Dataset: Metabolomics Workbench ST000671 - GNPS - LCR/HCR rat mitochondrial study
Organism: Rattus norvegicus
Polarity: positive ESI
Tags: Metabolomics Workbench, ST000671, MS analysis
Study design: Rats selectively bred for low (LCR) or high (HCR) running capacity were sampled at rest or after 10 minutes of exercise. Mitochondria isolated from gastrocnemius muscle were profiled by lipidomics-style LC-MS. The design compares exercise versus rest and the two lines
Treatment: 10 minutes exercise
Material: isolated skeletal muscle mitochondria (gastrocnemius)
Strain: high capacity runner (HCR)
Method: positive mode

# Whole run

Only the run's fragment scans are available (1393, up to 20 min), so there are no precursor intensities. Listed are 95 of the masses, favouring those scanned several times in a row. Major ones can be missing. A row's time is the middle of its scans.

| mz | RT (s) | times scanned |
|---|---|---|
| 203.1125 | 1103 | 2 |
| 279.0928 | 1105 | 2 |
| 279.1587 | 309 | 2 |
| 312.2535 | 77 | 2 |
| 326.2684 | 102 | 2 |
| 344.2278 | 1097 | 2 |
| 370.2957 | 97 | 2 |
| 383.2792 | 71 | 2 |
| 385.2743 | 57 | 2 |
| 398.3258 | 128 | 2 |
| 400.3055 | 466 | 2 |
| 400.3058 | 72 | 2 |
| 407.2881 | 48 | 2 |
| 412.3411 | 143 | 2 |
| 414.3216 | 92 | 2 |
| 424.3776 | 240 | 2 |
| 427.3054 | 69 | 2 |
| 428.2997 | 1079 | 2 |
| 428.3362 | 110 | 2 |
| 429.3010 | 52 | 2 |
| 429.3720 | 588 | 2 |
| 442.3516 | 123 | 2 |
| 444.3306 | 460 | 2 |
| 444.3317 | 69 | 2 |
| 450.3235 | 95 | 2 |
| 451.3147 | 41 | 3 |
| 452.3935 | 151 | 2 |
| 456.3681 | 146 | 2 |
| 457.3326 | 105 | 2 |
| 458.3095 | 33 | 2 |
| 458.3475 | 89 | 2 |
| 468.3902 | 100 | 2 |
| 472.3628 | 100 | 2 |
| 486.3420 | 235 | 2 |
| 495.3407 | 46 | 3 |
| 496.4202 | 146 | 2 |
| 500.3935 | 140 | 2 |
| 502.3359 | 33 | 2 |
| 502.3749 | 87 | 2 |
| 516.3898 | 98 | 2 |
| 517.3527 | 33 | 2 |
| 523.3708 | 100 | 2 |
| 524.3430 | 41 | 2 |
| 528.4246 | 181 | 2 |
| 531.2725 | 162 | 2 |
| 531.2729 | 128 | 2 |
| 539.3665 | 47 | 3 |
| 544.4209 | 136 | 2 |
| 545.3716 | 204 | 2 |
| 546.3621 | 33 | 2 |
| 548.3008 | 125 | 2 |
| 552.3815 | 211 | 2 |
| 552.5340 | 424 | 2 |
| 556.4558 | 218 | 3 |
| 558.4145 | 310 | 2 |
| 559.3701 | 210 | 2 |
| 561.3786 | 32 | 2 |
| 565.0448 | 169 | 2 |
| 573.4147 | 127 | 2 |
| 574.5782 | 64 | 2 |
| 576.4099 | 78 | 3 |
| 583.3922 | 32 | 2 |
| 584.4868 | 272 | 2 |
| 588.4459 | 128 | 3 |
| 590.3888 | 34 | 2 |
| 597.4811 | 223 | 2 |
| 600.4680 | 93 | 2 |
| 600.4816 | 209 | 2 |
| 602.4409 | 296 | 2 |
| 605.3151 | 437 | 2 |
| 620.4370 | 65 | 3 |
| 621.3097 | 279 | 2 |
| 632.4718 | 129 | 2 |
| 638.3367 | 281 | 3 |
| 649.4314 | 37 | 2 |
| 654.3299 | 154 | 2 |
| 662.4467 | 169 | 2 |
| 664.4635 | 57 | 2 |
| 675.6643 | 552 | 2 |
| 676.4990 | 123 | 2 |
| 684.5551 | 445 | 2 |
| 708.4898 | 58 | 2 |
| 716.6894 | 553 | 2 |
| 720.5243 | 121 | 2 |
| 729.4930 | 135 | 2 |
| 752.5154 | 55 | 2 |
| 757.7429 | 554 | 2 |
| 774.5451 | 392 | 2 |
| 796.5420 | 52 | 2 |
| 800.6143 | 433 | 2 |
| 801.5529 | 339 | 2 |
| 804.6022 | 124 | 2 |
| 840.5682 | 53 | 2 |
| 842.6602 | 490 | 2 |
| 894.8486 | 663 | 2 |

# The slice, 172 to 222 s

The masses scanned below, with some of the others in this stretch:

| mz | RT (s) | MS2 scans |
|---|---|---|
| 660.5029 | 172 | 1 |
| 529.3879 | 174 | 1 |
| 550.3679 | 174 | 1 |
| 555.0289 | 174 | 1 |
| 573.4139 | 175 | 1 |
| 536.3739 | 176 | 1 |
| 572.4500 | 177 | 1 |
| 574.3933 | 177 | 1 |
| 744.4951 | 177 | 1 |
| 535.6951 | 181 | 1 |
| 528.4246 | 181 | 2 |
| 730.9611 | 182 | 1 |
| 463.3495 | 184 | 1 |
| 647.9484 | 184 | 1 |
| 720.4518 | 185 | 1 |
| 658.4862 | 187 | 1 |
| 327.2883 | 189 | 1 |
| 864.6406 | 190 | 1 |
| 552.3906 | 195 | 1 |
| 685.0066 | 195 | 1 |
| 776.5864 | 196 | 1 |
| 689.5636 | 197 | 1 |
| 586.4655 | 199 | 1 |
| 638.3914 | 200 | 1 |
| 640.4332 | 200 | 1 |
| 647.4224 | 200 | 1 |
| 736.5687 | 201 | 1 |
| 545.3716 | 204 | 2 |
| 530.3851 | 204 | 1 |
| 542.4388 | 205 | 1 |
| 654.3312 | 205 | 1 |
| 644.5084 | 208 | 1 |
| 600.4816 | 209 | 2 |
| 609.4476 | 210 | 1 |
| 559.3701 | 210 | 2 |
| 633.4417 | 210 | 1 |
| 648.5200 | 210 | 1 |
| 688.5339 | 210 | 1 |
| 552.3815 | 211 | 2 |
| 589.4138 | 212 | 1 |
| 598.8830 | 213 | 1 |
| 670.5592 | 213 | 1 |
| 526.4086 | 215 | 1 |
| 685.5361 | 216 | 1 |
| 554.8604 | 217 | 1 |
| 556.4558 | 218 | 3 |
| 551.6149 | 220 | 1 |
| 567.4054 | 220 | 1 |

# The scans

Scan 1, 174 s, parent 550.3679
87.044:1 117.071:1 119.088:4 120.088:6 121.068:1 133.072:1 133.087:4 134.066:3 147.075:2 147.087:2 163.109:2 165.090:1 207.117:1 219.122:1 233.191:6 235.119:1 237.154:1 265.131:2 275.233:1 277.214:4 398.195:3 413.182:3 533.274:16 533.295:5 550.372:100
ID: Fragments with one fitting formula: 133.087 C6H13O3+, 87.044 C4H7O2+. Often a marker: 133.087 (polyethylene glycol unit); isomers are possible. Formula: undetermined. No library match.

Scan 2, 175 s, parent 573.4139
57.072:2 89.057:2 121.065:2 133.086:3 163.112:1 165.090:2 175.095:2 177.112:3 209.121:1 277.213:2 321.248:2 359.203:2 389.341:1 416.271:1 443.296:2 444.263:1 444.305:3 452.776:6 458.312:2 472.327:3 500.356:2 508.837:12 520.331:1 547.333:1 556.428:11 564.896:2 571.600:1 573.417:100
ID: Fragments with one fitting formula: 121.065 C8H9O+. Formula: undetermined. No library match.

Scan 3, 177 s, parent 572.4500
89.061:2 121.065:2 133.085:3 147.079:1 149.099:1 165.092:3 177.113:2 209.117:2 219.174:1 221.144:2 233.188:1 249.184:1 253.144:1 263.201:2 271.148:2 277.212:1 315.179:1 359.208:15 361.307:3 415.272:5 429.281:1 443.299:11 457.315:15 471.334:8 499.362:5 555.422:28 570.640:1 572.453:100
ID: Likely formula C32H58O7 ([M+NH4]+, ion C32H62NO7+). (p = 0.97).
Ranked candidates for C32H58O7 [M+NH4]+:
- CCCCCCOCCOCCOCCOCCOCCOCCOc1ccc(C(C)(C)CC(C)(C)C)cc1 (in silico) 0.18
- none of these 0.82
Peaks:
- 121.065 = C8H9O+
- 165.092 = C10H13O2+
- 209.117 = C12H17O3+
- 249.184 = C16H25O2+
- 263.201 = C17H27O2+
- 359.208 = C18H31O7+
- 415.272 = C22H39O7+
- 443.299 = C24H43O7+
- 457.315 = C25H45O7+
- 471.334 = C26H47O7+
- 499.362 = C28H51O7+
- 572.453 = precursor

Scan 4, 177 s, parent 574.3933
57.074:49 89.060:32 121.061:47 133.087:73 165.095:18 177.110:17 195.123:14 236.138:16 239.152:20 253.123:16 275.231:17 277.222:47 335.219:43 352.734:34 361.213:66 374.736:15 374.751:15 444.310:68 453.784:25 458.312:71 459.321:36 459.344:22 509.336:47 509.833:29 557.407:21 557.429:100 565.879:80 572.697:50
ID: Fragments with one fitting formula: 133.087 C6H13O3+, 89.060 C4H9O2+. Often a marker: 133.087 (polyethylene glycol unit), 89.060 (polyethylene glycol unit); isomers are possible. Formula: undetermined. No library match.

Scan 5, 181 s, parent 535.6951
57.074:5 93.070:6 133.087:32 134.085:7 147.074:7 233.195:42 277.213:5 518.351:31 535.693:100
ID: Fragments with one fitting formula: 133.087 C6H13O3+, 93.070 C7H9+. Often a marker: 133.087 (polyethylene glycol unit); isomers are possible. Formula: undetermined. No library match.

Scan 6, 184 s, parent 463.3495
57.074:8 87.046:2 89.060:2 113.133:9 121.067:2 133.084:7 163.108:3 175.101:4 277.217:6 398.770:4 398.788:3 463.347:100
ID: Fragments with one fitting formula: 163.108 C6H15N2O3+, 113.133 C8H17+, 89.060 C4H9O2+. Often a marker: 89.060 (polyethylene glycol unit); isomers are possible. Formula: undetermined. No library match.

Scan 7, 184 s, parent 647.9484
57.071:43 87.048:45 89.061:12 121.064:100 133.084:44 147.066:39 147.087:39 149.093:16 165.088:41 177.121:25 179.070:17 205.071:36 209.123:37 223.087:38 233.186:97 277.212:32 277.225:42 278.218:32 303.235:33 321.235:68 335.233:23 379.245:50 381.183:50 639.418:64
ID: Fragments with one fitting formula: 89.061 C4H9O2+, 57.071 C4H9+. Formula: undetermined. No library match.

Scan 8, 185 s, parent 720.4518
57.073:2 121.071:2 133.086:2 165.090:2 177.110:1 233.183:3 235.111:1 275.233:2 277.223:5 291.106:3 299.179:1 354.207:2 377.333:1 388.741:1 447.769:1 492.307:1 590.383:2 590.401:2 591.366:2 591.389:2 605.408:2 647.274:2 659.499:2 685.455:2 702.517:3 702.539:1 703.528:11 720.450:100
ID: Formula: undetermined. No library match.

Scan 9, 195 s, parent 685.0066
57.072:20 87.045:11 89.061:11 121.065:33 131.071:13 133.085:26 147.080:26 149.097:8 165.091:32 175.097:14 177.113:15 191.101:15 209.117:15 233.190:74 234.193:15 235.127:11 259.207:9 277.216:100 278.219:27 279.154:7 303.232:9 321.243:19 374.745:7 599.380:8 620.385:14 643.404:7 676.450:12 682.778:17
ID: Fragments with one fitting formula: 149.097 C10H13O+, 89.061 C4H9O2+, 87.045 C4H7O2+. Formula: undetermined. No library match.

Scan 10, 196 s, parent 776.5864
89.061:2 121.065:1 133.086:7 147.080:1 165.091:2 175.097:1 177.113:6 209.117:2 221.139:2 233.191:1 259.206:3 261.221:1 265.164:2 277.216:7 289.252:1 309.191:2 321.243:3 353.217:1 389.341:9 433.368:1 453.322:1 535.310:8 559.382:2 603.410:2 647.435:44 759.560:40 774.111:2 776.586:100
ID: Tentative composition C42H82NO11+. (p = 0.67).
Ranked candidates for C42H78O11 [M+NH4]+:
- CC(C)(C)CC(C)(C)c1ccc(OCCOCCOCCOCCOCCOCCOCCOCCOCCOCCO)c(C(C)(C)CC(C)(C)C)c1 (in silico) 0.17
- none of these 0.83
Peaks:
- 259.206 = C18H27O+
- 265.164 = C12H25O6+
- 277.216 = C18H29O2+
- 321.243 = C20H33O3+
- 389.341 = C26H45O2+
- 535.310 = C26H47O11+
- 559.382 = C30H55O9+
- 603.410 = C32H59O10+
- 647.435 = C34H63O11+
- 759.560 = C42H79O11+
- 776.586 = precursor

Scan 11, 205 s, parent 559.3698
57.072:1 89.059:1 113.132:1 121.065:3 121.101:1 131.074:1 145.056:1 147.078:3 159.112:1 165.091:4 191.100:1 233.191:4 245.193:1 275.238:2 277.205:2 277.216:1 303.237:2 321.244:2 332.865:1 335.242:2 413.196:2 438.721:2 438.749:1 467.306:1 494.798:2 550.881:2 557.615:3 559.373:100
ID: Fragments with one fitting formula: 121.101 C9H13+, 121.065 C8H9O+, 113.132 C8H17+, 89.059 C4H9O2+. Often a marker: 89.059 (polyethylene glycol unit); isomers are possible. Formula: undetermined. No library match.

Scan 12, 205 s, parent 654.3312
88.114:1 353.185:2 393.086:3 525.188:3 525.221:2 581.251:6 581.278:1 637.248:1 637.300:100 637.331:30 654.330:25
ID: Tentative composition C33H54NO8P2+. This spectrum alone may not be enough to confirm it.

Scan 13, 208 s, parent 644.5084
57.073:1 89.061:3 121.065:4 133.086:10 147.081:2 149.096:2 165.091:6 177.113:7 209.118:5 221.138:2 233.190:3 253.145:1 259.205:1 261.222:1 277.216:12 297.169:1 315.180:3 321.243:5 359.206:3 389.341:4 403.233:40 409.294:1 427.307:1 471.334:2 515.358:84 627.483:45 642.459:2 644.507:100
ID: Likely formula C36H66O8 ([M+NH4]+, ion C36H70NO8+). (p = 0.92).
Ranked candidates for C36H66O8 [M+NH4]+:
- CC(C)(C)CC(C)(C)c1ccc(OCCOCCOCCOCCOCCOCCOCCO)c(C(C)(C)CC(C)(C)C)c1 (in silico) 0.17
- CCCCCCCCOCCOCCOCCOCCOCCOCCOCCOc1ccc(C(C)(C)CC(C)(C)C)cc1 (in silico) 0.05
- none of these 0.78
Peaks:
- 121.065 = C8H9O+
- 165.091 = C10H13O2+
- 209.118 = C12H17O3+
- 233.190 = C16H25O+
- 277.216 = C18H29O2+
- 321.243 = C20H33O3+
- 403.233 = C20H35O8+
- 515.358 = C28H51O8+
- 627.483 = C36H67O8+
- 644.507 = precursor

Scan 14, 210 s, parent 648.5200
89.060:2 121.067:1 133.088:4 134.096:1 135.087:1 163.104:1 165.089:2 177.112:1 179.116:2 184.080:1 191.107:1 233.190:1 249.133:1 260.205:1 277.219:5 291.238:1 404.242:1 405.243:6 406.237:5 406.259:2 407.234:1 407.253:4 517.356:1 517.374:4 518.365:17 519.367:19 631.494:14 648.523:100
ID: Mass differences fit NH3 to 631.494. Fragments with one fitting formula: 134.096 C9H12N+, 89.060 C4H9O2+. Formula: undetermined. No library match.

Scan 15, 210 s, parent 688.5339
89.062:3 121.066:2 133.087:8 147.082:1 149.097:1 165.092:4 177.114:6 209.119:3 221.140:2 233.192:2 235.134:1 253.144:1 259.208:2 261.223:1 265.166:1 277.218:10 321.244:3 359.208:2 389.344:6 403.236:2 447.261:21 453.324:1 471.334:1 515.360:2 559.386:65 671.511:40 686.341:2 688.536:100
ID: Likely formula C38H70O9 ([M+NH4]+, ion C38H74NO9+). (p = 0.96).
Ranked candidates for C38H70O9 [M+NH4]+:
- CC(C)(C)CC(C)(C)c1ccc(OCCOCCOCCOCCOCCOCCOCCOCCO)c(C(C)(C)CC(C)(C)C)c1 (in silico) 0.20
- none of these 0.80
Peaks:
- 165.092 = C10H13O2+
- 209.119 = C12H17O3+
- 277.218 = C18H29O2+
- 321.244 = C20H33O3+
- 447.261 = C22H39O9+
- 559.386 = C30H55O9+
- 671.511 = C38H71O9+
- 688.536 = precursor

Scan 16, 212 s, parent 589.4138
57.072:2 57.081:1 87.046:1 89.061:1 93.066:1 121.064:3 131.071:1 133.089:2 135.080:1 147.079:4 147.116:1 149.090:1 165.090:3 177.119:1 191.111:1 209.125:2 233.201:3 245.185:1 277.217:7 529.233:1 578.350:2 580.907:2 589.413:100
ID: Fragments with one fitting formula: 131.071 C6H11O3+, 89.061 C4H9O2+. Formula: undetermined. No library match.

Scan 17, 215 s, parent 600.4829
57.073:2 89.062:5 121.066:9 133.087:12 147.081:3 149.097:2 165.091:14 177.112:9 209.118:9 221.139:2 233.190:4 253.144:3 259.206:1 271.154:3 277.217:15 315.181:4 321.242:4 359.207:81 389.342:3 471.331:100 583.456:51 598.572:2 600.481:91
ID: Likely formula C34H62O7 ([M+NH4]+, ion C34H66NO7+). (p = 0.99).
Ranked candidates for C34H62O7 [M+NH4]+:
- CCCCCCCCOCCOCCOCCOCCOCCOCCOc1ccc(C(C)(C)CC(C)(C)C)cc1 (in silico) 0.10
- CC(C)(C)CC(C)(C)c1ccc(OCCOCCOCCOCCOCCOCCO)c(C(C)(C)CC(C)(C)C)c1 (in silico) 0.09
- none of these 0.81
Peaks:
- 121.066 = C8H9O+
- 165.091 = C10H13O2+
- 209.118 = C12H17O3+
- 277.217 = C18H29O2+
- 359.207 = C18H31O7+
- 471.331 = C26H47O7+
- 583.456 = C34H63O7+
- 600.481 = precursor

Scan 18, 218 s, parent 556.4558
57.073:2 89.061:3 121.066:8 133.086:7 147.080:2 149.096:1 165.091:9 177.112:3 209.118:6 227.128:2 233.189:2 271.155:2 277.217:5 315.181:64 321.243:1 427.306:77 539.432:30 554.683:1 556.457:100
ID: Likely formula C32H58O6 ([M+NH4]+, ion C32H62NO6+). (p = 0.99). Likely class: Benzene and substituted derivatives.
Ranked candidates for C32H58O6 [M+NH4]+:
- CCCCCCCCOCCOCCOCCOCCOCCOc1ccc(C(C)(C)CC(C)(C)C)cc1 (in silico) 0.13
- CCCCC(CC)COCCOCCOCCOCCOCCOc1ccc(C(C)(C)CC(C)(C)C)cc1 (in silico) 0.06
- none of these 0.81
Peaks:
- 121.066 = C8H9O+
- 165.091 = C10H13O2+
- 209.118 = C12H17O3+
- 277.217 = C18H29O2+
- 315.181 = C16H27O6+
- 427.306 = C24H43O6+
- 539.432 = C32H59O6+
- 556.457 = precursor

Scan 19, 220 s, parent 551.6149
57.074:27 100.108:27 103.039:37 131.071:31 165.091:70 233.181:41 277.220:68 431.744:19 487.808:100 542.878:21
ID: Fragments with one fitting formula: 131.071 C6H11O3+, 103.039 C4H7O3+. Formula: undetermined. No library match.

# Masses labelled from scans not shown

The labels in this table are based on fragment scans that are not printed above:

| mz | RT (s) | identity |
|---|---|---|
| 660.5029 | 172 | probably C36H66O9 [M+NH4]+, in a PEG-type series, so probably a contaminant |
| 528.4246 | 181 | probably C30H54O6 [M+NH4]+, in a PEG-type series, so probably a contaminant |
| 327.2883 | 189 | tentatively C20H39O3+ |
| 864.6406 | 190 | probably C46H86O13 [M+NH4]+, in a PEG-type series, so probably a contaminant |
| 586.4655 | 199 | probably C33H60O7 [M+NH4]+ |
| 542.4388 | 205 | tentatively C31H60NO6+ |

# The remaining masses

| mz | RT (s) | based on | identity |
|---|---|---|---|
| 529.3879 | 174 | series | probably a PEG-type polymer or detergent, one of a series 44.026 Da apart in neutral mass |
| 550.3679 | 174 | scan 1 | unassigned |
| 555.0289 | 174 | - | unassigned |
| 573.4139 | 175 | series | probably a PEG-type polymer or detergent, one of a series 44.026 Da apart in neutral mass |
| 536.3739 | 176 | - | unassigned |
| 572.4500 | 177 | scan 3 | probably C32H58O7 [M+NH4]+, in a PEG-type series, so probably a contaminant |
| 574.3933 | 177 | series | probably a PEG-type polymer or detergent, one of a series 44.026 Da apart in neutral mass |
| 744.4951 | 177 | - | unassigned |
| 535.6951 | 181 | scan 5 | unassigned |
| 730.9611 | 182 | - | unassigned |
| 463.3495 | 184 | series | probably a PEG-type polymer or detergent, one of a series 44.026 Da apart in neutral mass |
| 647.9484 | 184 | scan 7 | unassigned |
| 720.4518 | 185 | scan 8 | unassigned |
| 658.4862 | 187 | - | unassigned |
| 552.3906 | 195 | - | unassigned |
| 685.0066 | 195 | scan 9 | unassigned |
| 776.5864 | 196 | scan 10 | tentatively C42H82NO11+, in a PEG-type series, so probably a contaminant |
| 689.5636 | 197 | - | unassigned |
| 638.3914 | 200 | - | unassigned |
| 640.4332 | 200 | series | probably a PEG-type polymer or detergent, one of a series 44.026 Da apart in neutral mass |
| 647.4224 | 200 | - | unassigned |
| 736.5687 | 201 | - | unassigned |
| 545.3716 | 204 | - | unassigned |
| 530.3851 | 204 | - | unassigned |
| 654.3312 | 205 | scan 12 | tentatively C33H54NO8P2+ |
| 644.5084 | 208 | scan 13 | probably C36H66O8 [M+NH4]+, in a PEG-type series, so probably a contaminant |
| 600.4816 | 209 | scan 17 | probably C34H62O7 [M+NH4]+, in a PEG-type series, so probably a contaminant |
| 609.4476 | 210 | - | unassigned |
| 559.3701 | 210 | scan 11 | unassigned |
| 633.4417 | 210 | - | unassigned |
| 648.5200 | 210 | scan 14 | unassigned |
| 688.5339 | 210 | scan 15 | probably C38H70O9 [M+NH4]+, in a PEG-type series, so probably a contaminant |
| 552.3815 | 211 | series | probably a PEG-type polymer or detergent, one of a series 44.026 Da apart in neutral mass |
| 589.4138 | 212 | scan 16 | unassigned |
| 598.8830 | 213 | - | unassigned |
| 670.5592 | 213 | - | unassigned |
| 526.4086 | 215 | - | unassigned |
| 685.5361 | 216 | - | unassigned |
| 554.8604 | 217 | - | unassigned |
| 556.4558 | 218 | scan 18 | probably C32H58O6 [M+NH4]+, in a PEG-type series, so probably a contaminant |
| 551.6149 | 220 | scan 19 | unassigned |
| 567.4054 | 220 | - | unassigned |